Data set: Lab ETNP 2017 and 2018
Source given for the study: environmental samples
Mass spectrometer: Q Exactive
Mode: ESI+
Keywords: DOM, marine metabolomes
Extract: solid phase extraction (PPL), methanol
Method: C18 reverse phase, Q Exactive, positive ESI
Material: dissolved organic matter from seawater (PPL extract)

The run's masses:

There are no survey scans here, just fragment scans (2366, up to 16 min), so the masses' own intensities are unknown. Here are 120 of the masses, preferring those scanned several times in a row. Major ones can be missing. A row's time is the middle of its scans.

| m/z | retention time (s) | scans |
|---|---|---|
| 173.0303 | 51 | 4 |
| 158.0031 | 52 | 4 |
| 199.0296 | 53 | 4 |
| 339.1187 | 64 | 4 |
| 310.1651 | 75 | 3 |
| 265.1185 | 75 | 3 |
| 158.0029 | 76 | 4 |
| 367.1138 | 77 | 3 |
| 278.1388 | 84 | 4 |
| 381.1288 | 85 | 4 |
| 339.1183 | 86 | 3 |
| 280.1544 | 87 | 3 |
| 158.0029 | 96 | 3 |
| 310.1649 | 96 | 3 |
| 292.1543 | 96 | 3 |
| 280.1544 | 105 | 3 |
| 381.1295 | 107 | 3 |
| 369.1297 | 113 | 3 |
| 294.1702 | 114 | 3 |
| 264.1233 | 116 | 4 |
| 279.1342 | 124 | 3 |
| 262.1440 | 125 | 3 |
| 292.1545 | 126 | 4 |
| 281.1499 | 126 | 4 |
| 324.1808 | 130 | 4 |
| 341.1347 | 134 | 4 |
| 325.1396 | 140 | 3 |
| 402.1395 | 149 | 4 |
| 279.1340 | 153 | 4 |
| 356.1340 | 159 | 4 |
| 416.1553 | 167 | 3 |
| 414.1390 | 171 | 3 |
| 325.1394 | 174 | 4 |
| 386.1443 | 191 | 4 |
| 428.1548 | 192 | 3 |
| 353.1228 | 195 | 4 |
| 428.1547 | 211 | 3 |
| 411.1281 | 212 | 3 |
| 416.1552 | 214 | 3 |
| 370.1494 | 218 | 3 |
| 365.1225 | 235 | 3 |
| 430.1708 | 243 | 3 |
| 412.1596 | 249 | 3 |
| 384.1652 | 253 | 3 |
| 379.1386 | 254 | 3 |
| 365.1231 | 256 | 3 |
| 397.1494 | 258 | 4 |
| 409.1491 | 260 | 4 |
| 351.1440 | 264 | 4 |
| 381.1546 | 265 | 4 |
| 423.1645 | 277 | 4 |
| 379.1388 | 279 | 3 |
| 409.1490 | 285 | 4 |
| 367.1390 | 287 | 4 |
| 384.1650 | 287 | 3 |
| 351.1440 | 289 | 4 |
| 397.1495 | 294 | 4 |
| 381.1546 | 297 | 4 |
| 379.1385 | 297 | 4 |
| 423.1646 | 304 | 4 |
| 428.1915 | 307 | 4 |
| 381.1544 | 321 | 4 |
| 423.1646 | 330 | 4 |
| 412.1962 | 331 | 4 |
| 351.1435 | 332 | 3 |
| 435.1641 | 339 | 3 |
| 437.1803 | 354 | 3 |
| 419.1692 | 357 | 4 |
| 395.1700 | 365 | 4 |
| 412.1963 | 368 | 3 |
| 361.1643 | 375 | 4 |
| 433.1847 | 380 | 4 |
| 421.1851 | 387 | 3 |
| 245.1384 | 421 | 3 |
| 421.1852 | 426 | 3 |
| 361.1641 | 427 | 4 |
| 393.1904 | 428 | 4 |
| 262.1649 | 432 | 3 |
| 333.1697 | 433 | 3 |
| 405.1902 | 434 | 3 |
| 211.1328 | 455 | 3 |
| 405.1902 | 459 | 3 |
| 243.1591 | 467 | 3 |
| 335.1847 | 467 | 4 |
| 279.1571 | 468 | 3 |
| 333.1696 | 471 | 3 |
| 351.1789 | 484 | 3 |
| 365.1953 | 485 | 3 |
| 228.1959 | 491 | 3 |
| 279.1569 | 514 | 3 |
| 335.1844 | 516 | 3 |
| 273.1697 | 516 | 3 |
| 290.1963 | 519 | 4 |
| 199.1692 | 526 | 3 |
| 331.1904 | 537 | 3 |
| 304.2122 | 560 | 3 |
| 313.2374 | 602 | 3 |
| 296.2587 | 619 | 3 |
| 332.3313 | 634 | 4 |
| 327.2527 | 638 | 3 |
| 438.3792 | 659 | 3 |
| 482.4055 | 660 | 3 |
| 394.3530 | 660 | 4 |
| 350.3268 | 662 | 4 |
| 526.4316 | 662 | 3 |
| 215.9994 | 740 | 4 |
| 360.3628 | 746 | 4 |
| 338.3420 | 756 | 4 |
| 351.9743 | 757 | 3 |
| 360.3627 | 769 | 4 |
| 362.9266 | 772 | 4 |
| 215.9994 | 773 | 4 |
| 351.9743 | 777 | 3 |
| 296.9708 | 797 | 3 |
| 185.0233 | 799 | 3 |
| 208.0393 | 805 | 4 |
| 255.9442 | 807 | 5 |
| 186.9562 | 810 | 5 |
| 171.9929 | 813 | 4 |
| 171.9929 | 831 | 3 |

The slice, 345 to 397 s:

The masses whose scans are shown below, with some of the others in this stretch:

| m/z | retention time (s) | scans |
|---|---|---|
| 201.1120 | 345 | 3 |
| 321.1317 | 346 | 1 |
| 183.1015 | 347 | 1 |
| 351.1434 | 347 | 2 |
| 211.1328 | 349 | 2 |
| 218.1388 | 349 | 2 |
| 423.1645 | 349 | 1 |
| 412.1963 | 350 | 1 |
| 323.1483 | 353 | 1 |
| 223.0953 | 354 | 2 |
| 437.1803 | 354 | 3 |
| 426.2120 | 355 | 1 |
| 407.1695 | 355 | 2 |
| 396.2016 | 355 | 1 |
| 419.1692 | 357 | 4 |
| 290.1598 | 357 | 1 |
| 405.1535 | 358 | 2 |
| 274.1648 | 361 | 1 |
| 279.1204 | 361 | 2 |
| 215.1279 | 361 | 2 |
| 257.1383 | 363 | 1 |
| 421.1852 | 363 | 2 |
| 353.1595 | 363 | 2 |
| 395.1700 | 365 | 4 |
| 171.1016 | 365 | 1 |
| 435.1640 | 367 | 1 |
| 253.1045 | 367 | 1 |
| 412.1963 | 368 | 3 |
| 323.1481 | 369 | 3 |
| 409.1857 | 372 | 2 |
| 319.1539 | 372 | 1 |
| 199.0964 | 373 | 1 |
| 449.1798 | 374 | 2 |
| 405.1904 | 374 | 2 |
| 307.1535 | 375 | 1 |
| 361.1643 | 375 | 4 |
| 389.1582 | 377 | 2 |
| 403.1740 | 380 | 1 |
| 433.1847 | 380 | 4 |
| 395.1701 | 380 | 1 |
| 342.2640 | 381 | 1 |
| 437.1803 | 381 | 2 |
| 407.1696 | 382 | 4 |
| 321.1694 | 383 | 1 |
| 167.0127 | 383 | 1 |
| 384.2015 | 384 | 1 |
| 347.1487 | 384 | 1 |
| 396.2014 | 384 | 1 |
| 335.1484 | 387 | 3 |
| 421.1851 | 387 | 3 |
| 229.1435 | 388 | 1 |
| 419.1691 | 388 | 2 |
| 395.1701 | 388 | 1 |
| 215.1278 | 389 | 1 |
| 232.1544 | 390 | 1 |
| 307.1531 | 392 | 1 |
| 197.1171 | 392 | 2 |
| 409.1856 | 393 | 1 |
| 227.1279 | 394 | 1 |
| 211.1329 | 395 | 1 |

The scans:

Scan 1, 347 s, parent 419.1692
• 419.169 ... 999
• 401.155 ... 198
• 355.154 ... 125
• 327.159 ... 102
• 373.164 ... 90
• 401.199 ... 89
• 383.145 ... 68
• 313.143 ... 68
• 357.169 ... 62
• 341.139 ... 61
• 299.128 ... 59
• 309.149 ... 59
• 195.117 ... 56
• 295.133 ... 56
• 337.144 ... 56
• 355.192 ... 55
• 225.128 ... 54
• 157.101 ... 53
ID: Ion formula C22H27O8+; adduct and structure open.
Peak assignments:
  m/z 157.101 C12H13+
  m/z 195.117 C15H15+
  m/z 225.128 C16H17O+
  m/z 295.133 C19H19O3+
  m/z 299.128 C18H19O4+
  m/z 309.149 C20H21O3+
  m/z 313.143 C19H21O4+
  m/z 327.159 C20H23O4+
  m/z 337.144 C21H21O4+
  m/z 341.139 C20H21O5+
  m/z 355.154 C21H23O5+
  m/z 373.164 C21H25O6+
  m/z 419.169 precursor

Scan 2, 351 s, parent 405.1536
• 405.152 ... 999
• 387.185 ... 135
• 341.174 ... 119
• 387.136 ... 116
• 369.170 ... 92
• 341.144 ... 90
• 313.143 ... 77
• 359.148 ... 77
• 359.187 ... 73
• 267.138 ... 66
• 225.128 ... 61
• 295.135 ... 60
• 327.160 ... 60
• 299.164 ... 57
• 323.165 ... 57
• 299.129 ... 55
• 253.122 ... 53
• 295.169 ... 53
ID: Probably not a sample metabolite as such: calcium adduct ion, CaC15H29N2O8+.

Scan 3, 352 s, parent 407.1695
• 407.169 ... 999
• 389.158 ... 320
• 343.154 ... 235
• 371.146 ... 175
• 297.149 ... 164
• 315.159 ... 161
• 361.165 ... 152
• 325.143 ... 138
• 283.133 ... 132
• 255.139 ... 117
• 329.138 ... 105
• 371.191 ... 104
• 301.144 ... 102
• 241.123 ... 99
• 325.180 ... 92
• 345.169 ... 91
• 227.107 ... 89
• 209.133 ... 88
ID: Likely formula C21H26O8 ([M+H]+, ion C21H27O8+).
Peak assignments:
  m/z 209.133 C16H17+
  m/z 227.107 C15H15O2+
  m/z 241.123 C16H17O2+
  m/z 255.139 C17H19O2+
  m/z 283.133 C18H19O3+
  m/z 297.149 C19H21O3+
  m/z 301.144 C18H21O4+
  m/z 315.159 C19H23O4+
  m/z 325.143 C20H21O4+
  m/z 329.138 C19H21O5+
  m/z 343.154 C20H23O5+
  m/z 361.165 C20H25O6+
  m/z 407.169 precursor

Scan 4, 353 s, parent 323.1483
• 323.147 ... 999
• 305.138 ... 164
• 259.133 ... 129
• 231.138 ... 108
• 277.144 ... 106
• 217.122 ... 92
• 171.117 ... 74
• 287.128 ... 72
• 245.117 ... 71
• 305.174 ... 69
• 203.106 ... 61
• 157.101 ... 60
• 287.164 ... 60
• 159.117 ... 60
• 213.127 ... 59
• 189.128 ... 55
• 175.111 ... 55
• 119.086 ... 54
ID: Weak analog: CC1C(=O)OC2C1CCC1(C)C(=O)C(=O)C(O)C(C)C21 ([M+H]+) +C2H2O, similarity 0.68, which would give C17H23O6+. Tentative formulas, best first: C17H23O6+ 0.88. Top candidate: [M+H]+ of C17H22O6. Under C17H23O6+: peaks explained: 305.138 C17H21O5+, 287.128 C17H19O4+, 277.144 C16H21O4+, 259.133 C16H19O3+, 245.117 C15H17O3+, 231.138 C15H19O2+, 217.122 C14H17O2+, 213.127 C15H17O+, 203.106 C13H15O2+, 189.128 C13H17O+, 175.111 C12H15O+, 171.117 C13H15+, 159.117 C12H15+, 157.101 C12H13+, 119.086 C9H11+. Mass differences fit H2O to 305.138, 2 H2O to 287.128, CH2O2 to 277.144, CH2O2 + H2O to 259.133.

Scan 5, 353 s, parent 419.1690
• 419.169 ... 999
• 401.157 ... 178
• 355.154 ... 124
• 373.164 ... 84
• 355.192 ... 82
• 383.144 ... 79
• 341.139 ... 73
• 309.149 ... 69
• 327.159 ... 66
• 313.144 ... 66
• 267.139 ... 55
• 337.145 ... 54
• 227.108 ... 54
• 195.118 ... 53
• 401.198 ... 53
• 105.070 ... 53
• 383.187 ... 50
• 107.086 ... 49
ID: Best ion formula, uncertain: C22H27O8+.
Peak assignments:
  m/z 105.070 C8H9+
  m/z 107.086 C8H11+
  m/z 195.118 C15H15+
  m/z 227.108 C15H15O2+
  m/z 267.139 C18H19O2+
  m/z 309.149 C20H21O3+
  m/z 313.144 C19H21O4+
  m/z 327.159 C20H23O4+
  m/z 337.145 C21H21O4+
  m/z 341.139 C20H21O5+
  m/z 355.154 C21H23O5+
  m/z 373.164 C21H25O6+
  m/z 419.169 precursor

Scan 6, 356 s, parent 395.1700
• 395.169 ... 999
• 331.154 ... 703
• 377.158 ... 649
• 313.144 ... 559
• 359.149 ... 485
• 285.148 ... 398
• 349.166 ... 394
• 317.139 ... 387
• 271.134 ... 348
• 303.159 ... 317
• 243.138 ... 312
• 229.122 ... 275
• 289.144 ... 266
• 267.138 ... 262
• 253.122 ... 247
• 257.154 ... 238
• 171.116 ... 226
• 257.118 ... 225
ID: Likely formula C20H26O8 ([M+H]+, ion C20H27O8+).
Peak assignments:
  m/z 171.116 C13H15+
  m/z 229.122 C15H17O2+
  m/z 243.138 C16H19O2+
  m/z 253.122 C17H17O2+
  m/z 257.118 C16H17O3+
  m/z 257.154 C17H21O2+
  m/z 267.138 C18H19O2+
  m/z 271.134 C17H19O3+
  m/z 285.148 C18H21O3+
  m/z 289.144 C17H21O4+
  m/z 303.159 C18H23O4+
  m/z 313.144 C19H21O4+
  m/z 317.139 C18H21O5+
  m/z 331.154 C19H23O5+
  m/z 349.166 C19H25O6+
  m/z 359.149 C20H23O6+
  m/z 395.169 precursor

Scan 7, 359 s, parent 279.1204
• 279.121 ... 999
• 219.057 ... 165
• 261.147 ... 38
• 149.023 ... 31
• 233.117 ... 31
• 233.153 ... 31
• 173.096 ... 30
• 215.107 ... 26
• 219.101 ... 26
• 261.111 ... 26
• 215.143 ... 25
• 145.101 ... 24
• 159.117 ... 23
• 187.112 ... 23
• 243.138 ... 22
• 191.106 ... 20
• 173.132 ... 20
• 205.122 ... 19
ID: Ion formula C13H20NaO5+; adduct and structure open. Another ion of the same compound would help confirm this.

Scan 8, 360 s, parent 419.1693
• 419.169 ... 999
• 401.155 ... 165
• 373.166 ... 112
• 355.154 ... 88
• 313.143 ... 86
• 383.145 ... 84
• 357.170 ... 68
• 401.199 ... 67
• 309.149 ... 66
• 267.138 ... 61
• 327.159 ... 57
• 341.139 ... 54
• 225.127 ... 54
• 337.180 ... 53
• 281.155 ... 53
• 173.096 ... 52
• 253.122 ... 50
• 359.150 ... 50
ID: Likely metal adduct ion.

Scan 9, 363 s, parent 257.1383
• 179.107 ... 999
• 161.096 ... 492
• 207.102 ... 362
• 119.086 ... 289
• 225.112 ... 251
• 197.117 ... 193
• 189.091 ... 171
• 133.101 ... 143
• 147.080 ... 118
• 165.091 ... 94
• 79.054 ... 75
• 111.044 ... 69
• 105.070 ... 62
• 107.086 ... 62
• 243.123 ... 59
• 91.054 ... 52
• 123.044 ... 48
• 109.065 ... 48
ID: Ion formula C13H21O5+; adduct and structure open.
Peak assignments:
  m/z 79.054 C6H7+
  m/z 91.054 C7H7+
  m/z 105.070 C8H9+
  m/z 107.086 C8H11+
  m/z 109.065 C7H9O+
  m/z 111.044 C6H7O2+
  m/z 119.086 C9H11+
  m/z 123.044 C7H7O2+
  m/z 133.101 C10H13+
  m/z 147.080 C10H11O+
  m/z 161.096 C11H13O+
  m/z 165.091 C10H13O2+
  m/z 179.107 C11H15O2+
  m/z 189.091 C12H13O2+
  m/z 197.117 C11H17O3+
  m/z 207.102 C12H15O3+
  m/z 225.112 C12H17O4+
  m/z 243.123 C12H19O5+

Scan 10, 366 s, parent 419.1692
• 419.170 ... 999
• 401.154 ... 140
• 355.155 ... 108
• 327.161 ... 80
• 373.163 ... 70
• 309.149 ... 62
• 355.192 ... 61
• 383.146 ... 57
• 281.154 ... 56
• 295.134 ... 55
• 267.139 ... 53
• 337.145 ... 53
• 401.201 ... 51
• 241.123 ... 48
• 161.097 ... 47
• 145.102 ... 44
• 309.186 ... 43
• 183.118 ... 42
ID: Likely metal adduct ion.

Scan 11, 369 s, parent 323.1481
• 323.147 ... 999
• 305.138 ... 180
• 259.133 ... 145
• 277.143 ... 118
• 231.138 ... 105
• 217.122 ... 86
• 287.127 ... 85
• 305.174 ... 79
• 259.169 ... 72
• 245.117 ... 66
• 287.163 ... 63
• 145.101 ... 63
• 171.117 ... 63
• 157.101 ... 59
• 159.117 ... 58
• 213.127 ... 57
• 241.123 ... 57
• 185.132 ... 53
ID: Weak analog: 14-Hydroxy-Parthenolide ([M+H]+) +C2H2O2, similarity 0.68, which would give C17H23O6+. Tentative formulas, best first: C17H23O6+ 0.87. Top candidate: [M+H]+ of C17H22O6. Under C17H23O6+: fragment formulas: 305.138 C17H21O5+, 287.127 C17H19O4+, 277.143 C16H21O4+, 259.133 C16H19O3+, 245.117 C15H17O3+, 241.123 C16H17O2+, 231.138 C15H19O2+, 217.122 C14H17O2+, 213.127 C15H17O+, 185.132 C14H17+, 171.117 C13H15+, 159.117 C12H15+, 157.101 C12H13+, 145.101 C11H13+. Mass differences fit H2O to 305.138, 2 H2O to 287.127, CH2O2 to 277.143, CH2O2 + H2O to 259.133.

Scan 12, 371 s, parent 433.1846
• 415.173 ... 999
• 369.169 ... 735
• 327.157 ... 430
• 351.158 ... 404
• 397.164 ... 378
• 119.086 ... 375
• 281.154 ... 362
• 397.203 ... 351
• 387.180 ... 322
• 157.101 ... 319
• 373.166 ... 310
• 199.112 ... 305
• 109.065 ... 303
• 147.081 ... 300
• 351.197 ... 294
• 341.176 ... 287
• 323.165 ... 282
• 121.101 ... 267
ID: Mass differences fit H2O to 415.173, 2 H2O to 397.164, CH2O2 to 387.180, CH2O2 + H2O to 369.169. By mass alone: 157.101 C12H13+, 121.101 C9H13+, 119.086 C9H11+, 109.065 C7H9O+.

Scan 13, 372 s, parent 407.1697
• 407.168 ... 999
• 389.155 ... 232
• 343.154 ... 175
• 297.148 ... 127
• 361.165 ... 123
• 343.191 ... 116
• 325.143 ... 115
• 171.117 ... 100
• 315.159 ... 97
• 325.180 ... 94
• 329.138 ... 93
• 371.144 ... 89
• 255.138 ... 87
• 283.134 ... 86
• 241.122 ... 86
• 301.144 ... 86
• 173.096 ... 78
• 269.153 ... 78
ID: Likely formula C21H26O8 ([M+H]+, ion C21H27O8+).
Peak assignments:
  m/z 171.117 C13H15+
  m/z 173.096 C12H13O+
  m/z 241.122 C16H17O2+
  m/z 255.138 C17H19O2+
  m/z 269.153 C18H21O2+
  m/z 283.134 C18H19O3+
  m/z 297.148 C19H21O3+
  m/z 301.144 C18H21O4+
  m/z 315.159 C19H23O4+
  m/z 325.143 C20H21O4+
  m/z 329.138 C19H21O5+
  m/z 343.154 C20H23O5+
  m/z 361.165 C20H25O6+
  m/z 407.168 precursor

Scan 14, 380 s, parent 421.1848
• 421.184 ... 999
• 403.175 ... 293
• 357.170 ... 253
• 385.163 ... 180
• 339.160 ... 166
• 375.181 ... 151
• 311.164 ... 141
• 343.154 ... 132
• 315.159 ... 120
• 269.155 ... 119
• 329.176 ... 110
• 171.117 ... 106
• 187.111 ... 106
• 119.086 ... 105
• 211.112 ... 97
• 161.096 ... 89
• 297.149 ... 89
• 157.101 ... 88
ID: Likely formula C22H28O8 ([M+H]+, ion C22H29O8+).
Chance of each structure for C22H28O8 [M+H]+:
  CC1CC12C(=O)C1=C(C(=O)C2O)C2(C)CCCC(C)(CC(=O)O)C2C(O)C1OC=O (0.10)
  not listed (0.90)
Peak assignments:
  m/z 119.086 C9H11+
  m/z 157.101 C12H13+
  m/z 161.096 C11H13O+
  m/z 171.117 C13H15+
  m/z 187.111 C13H15O+
  m/z 211.112 C15H15O+
  m/z 269.155 C18H21O2+
  m/z 297.149 C19H21O3+
  m/z 311.164 C20H23O3+
  m/z 315.159 C19H23O4+
  m/z 329.176 C20H25O4+
  m/z 339.160 C21H23O4+
  m/z 343.154 C20H23O5+
  m/z 357.170 C21H25O5+
  m/z 375.181 C21H27O6+
  m/z 403.175 C22H27O7+
  m/z 421.184 precursor

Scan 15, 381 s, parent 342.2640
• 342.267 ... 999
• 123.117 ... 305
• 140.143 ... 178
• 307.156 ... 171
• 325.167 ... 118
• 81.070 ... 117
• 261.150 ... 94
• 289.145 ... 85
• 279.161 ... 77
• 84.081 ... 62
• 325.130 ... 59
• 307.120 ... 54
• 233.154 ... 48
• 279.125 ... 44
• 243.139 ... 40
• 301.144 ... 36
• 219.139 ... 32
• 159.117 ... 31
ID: By mass alone: 140.143 C9H18N+, 123.117 C9H15+, 84.081 C5H10N+, 81.070 C6H9+.

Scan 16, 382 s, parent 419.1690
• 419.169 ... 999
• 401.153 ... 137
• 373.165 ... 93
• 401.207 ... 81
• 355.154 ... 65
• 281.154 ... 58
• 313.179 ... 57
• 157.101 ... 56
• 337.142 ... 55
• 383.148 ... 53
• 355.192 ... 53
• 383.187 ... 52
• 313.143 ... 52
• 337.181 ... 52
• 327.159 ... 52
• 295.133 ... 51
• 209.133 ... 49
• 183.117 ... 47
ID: Ion formula C22H27O8+; adduct and structure open. A better scan would help confirm this.
Peak assignments:
  m/z 157.101 C12H13+
  m/z 183.117 C14H15+
  m/z 209.133 C16H17+
  m/z 281.154 C19H21O2+
  m/z 295.133 C19H19O3+
  m/z 313.143 C19H21O4+
  m/z 313.179 C20H25O3+
  m/z 327.159 C20H23O4+
  m/z 355.154 C21H23O5+
  m/z 373.165 C21H25O6+
  m/z 383.148 C22H23O6+
  m/z 419.169 precursor

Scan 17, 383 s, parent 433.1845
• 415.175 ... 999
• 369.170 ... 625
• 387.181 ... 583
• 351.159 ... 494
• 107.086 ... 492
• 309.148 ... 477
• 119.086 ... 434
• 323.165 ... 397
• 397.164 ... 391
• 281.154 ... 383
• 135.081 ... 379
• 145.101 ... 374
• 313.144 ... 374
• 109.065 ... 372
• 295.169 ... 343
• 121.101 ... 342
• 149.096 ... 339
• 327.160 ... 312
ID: Mass differences fit H2O to 415.175, 2 H2O to 397.164, CH2O2 + H2O to 369.170. By mass alone: 149.096 C10H13O+, 145.101 C11H13+, 135.081 C9H11O+, 121.101 C9H13+, 119.086 C9H11+, 109.065 C7H9O+, 107.086 C8H11+.

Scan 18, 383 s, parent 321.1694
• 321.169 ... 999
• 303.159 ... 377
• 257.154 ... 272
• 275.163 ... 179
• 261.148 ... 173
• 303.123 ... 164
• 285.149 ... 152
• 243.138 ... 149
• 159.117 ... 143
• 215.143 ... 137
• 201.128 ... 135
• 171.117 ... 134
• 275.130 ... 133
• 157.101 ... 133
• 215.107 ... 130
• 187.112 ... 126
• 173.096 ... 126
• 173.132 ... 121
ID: Likely formula C18H24O5 ([M+H]+, ion C18H25O5+).
Peak assignments:
  m/z 157.101 C12H13+
  m/z 159.117 C12H15+
  m/z 171.117 C13H15+
  m/z 173.096 C12H13O+
  m/z 173.132 C13H17+
  m/z 187.112 C13H15O+
  m/z 201.128 C14H17O+
  m/z 215.107 C14H15O2+
  m/z 215.143 C15H19O+
  m/z 243.138 C16H19O2+
  m/z 257.154 C17H21O2+
  m/z 261.148 C16H21O3+
  m/z 285.149 C18H21O3+
  m/z 303.159 C18H23O4+
  m/z 321.169 precursor

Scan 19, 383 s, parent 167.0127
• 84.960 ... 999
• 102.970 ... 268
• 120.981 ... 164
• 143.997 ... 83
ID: Likely inorganic or metal-containing ion.

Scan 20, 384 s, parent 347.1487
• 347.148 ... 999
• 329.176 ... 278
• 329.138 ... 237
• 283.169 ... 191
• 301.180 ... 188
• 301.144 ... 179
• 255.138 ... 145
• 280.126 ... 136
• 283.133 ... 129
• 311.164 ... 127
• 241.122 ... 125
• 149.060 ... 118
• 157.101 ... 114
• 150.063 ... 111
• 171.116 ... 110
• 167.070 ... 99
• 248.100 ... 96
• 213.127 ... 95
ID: Likely formula C19H22O6 ([M+H]+, ion C19H23O6+).
Peak assignments:
  m/z 149.060 C9H9O2+
  m/z 157.101 C12H13+
  m/z 167.070 C9H11O3+
  m/z 171.116 C13H15+
  m/z 213.127 C15H17O+
  m/z 241.122 C16H17O2+
  m/z 255.138 C17H19O2+
  m/z 283.133 C18H19O3+
  m/z 301.144 C18H21O4+
  m/z 329.138 C19H21O5+
  m/z 347.148 precursor

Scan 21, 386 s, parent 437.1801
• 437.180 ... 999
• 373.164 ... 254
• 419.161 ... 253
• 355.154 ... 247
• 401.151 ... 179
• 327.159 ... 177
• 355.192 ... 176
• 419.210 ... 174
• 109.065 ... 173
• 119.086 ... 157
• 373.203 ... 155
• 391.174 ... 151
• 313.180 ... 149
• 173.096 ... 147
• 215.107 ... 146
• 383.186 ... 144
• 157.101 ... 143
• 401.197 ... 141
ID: Likely formula C22H28O9 ([M+H]+, ion C22H29O9+). A better scan would help confirm this.
Peak assignments:
  m/z 109.065 C7H9O+
  m/z 119.086 C9H11+
  m/z 157.101 C12H13+
  m/z 173.096 C12H13O+
  m/z 215.107 C14H15O2+
  m/z 313.180 C20H25O3+
  m/z 327.159 C20H23O4+
  m/z 355.154 C21H23O5+
  m/z 391.174 C21H27O7+
  m/z 437.180 precursor

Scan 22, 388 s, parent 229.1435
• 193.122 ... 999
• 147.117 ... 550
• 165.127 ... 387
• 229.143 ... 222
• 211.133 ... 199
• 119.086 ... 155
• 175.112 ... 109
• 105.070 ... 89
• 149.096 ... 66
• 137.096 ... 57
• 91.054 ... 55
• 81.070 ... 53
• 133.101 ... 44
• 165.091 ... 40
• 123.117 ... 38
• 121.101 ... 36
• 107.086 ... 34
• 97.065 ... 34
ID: Tentatively the lipid FA 12:2;O2 (C12H20O4, [M+H]+).
Peak assignments:
  m/z 81.070 C6H9+
  m/z 91.054 C7H7+
  m/z 105.070 C8H9+
  m/z 119.086 C9H11+
  m/z 133.101 C10H13+
  m/z 137.096 C9H13O+
  m/z 147.117 C11H15+
  m/z 149.096 C10H13O+
  m/z 165.091 C10H13O2+
  m/z 165.127 C11H17O+
  m/z 175.112 C12H15O+
  m/z 193.122 C12H17O2+
  m/z 211.133 C12H19O3+
  m/z 229.143 precursor

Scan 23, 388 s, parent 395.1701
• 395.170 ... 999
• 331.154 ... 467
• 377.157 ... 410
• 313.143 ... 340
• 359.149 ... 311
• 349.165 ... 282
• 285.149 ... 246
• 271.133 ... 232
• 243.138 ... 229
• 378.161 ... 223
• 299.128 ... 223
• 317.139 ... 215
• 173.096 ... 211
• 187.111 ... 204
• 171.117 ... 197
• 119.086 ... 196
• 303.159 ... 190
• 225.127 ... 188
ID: Likely formula C20H26O8 ([M+H]+, ion C20H27O8+).
Peak assignments:
  m/z 119.086 C9H11+
  m/z 171.117 C13H15+
  m/z 173.096 C12H13O+
  m/z 187.111 C13H15O+
  m/z 225.127 C16H17O+
  m/z 243.138 C16H19O2+
  m/z 271.133 C17H19O3+
  m/z 285.149 C18H21O3+
  m/z 299.128 C18H19O4+
  m/z 303.159 C18H23O4+
  m/z 313.143 C19H21O4+
  m/z 317.139 C18H21O5+
  m/z 331.154 C19H23O5+
  m/z 349.165 C19H25O6+
  m/z 359.149 C20H23O6+
  m/z 395.170 precursor

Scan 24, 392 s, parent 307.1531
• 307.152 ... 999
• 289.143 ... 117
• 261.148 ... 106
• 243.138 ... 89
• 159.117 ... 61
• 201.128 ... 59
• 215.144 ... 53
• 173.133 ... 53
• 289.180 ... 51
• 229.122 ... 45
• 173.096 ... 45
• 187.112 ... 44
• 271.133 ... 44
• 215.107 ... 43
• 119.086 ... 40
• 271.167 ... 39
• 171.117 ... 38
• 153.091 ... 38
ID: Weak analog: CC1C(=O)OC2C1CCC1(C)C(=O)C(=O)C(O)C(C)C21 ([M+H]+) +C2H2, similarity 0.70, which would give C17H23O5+. Mass differences fit H2O to 289.143, CH2O2 to 261.148. By mass alone: 173.133 C13H17+, 171.117 C13H15+, 159.117 C12H15+, 119.086 C9H11+.

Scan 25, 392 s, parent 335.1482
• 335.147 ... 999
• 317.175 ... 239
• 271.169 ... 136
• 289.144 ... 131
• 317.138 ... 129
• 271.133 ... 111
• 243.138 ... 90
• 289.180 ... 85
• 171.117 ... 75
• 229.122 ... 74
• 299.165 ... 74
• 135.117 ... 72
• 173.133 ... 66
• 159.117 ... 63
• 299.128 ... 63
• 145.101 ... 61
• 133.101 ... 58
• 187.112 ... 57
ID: Mass differences fit H2O to 317.138, 2 H2O to 299.128, CH2O2 to 289.144, C6H8O6 to 159.117. By mass alone: 173.133 C13H17+, 171.117 C13H15+, 159.117 C12H15+, 145.101 C11H13+, 135.117 C10H15+, 133.101 C10H13+.

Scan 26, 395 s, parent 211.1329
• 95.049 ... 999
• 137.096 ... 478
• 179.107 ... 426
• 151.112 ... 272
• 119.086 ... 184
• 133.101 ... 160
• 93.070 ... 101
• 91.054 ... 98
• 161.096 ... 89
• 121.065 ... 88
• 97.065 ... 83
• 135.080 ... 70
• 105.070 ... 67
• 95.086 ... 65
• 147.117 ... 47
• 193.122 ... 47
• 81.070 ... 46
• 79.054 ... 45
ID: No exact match. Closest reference: Methyl jasmonate, CCC=CCC1C(=O)CCC1CC(=O)OC ([M+H]+ 225.1485), shifted by -14.0157 (-CH2). Formula C12H18O3, [M+H]+. Probably one CH2 fewer (demethylated form or lower homolog); the site is not known. The formula is firmer than the structure.
Peak assignments:
  m/z 79.054 C6H7+
  m/z 81.070 C6H9+
  m/z 91.054 C7H7+
  m/z 93.070 C7H9+
  m/z 95.049 C6H7O+
  m/z 95.086 C7H11+
  m/z 97.065 C6H9O+
  m/z 105.070 C8H9+
  m/z 119.086 C9H11+
  m/z 133.101 C10H13+
  m/z 135.080 C9H11O+
  m/z 137.096 C9H13O+
  m/z 147.117 C11H15+
  m/z 151.112 C10H15O+
  m/z 161.096 C11H13O+
  m/z 179.107 C11H15O2+
  m/z 193.122 C12H17O2+

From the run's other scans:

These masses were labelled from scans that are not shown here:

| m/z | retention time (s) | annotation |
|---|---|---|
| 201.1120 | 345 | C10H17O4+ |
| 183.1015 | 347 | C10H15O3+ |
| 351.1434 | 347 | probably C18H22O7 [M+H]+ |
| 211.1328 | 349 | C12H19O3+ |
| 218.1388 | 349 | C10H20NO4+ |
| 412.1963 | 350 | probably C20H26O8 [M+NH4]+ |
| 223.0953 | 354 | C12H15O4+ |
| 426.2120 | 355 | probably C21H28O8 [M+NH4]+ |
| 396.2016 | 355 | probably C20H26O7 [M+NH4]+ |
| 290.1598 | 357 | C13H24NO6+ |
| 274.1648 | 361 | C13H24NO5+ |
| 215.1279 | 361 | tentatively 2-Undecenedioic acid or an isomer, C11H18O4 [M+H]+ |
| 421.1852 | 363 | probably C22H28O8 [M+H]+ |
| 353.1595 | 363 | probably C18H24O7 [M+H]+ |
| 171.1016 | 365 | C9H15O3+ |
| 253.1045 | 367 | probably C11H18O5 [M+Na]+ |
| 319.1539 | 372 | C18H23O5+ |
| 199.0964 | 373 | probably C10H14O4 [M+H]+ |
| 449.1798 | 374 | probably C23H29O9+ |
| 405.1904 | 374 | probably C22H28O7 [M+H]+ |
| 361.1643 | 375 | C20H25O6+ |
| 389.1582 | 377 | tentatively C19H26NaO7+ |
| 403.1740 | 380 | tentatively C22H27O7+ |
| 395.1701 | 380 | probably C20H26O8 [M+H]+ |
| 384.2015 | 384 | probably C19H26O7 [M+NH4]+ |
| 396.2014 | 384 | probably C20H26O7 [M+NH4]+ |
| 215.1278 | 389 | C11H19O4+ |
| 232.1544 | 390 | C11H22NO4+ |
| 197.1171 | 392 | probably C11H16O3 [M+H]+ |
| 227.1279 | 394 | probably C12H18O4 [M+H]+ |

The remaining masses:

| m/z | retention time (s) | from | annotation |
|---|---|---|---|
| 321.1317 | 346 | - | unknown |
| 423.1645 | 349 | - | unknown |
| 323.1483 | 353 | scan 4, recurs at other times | unknown (perhaps background, or a peak's tail) |
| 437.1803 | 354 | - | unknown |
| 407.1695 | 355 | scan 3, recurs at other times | probably C21H26O8 [M+H]+ (perhaps background, or a peak's tail) |
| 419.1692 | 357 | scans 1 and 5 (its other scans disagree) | C22H27O8+ |
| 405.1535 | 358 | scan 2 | probably a calcium adduct ion |
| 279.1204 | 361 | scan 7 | probably C13H20NaO5+ |
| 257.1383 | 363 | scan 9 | C13H21O5+ |
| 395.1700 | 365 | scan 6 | probably C20H26O8 [M+H]+ |
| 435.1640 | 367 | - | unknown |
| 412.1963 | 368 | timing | probably [M+NH4]+ of the molecule that gives 395.1700 (C20H26O8) |
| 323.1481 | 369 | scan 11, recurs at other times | unknown (perhaps background, or a peak's tail) |
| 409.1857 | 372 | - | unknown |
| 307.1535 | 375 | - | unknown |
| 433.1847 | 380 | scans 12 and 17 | unknown |
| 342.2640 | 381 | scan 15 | unknown |
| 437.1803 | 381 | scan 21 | probably C22H28O9 [M+H]+ |
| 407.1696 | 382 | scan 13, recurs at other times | probably C21H26O8 [M+H]+ (perhaps background, or a peak's tail) |
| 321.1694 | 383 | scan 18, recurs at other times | probably C18H24O5 [M+H]+ (perhaps background, or a peak's tail) |
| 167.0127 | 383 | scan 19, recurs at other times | probably an inorganic or metal-containing ion (perhaps background, or a peak's tail) |
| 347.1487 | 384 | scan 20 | probably C19H22O6 [M+H]+ |
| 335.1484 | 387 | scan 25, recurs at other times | unknown (perhaps background, or a peak's tail) |
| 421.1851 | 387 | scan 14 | probably C22H28O8 [M+H]+ |
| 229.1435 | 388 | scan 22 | tentatively FA 12:2;O2, C12H20O4 [M+H]+ |
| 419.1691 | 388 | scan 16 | probably C22H27O8+ |
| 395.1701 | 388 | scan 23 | probably C20H26O8 [M+H]+ |
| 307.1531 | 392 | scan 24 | unknown |
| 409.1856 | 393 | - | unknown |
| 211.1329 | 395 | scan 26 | probably C12H18O3 [M+H]+ |

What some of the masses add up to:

- At 365 s, 2 masses probably come from one molecule, C20H26O8: 395.1700 [M+H]+ and 412.1963 [M+NH4]+.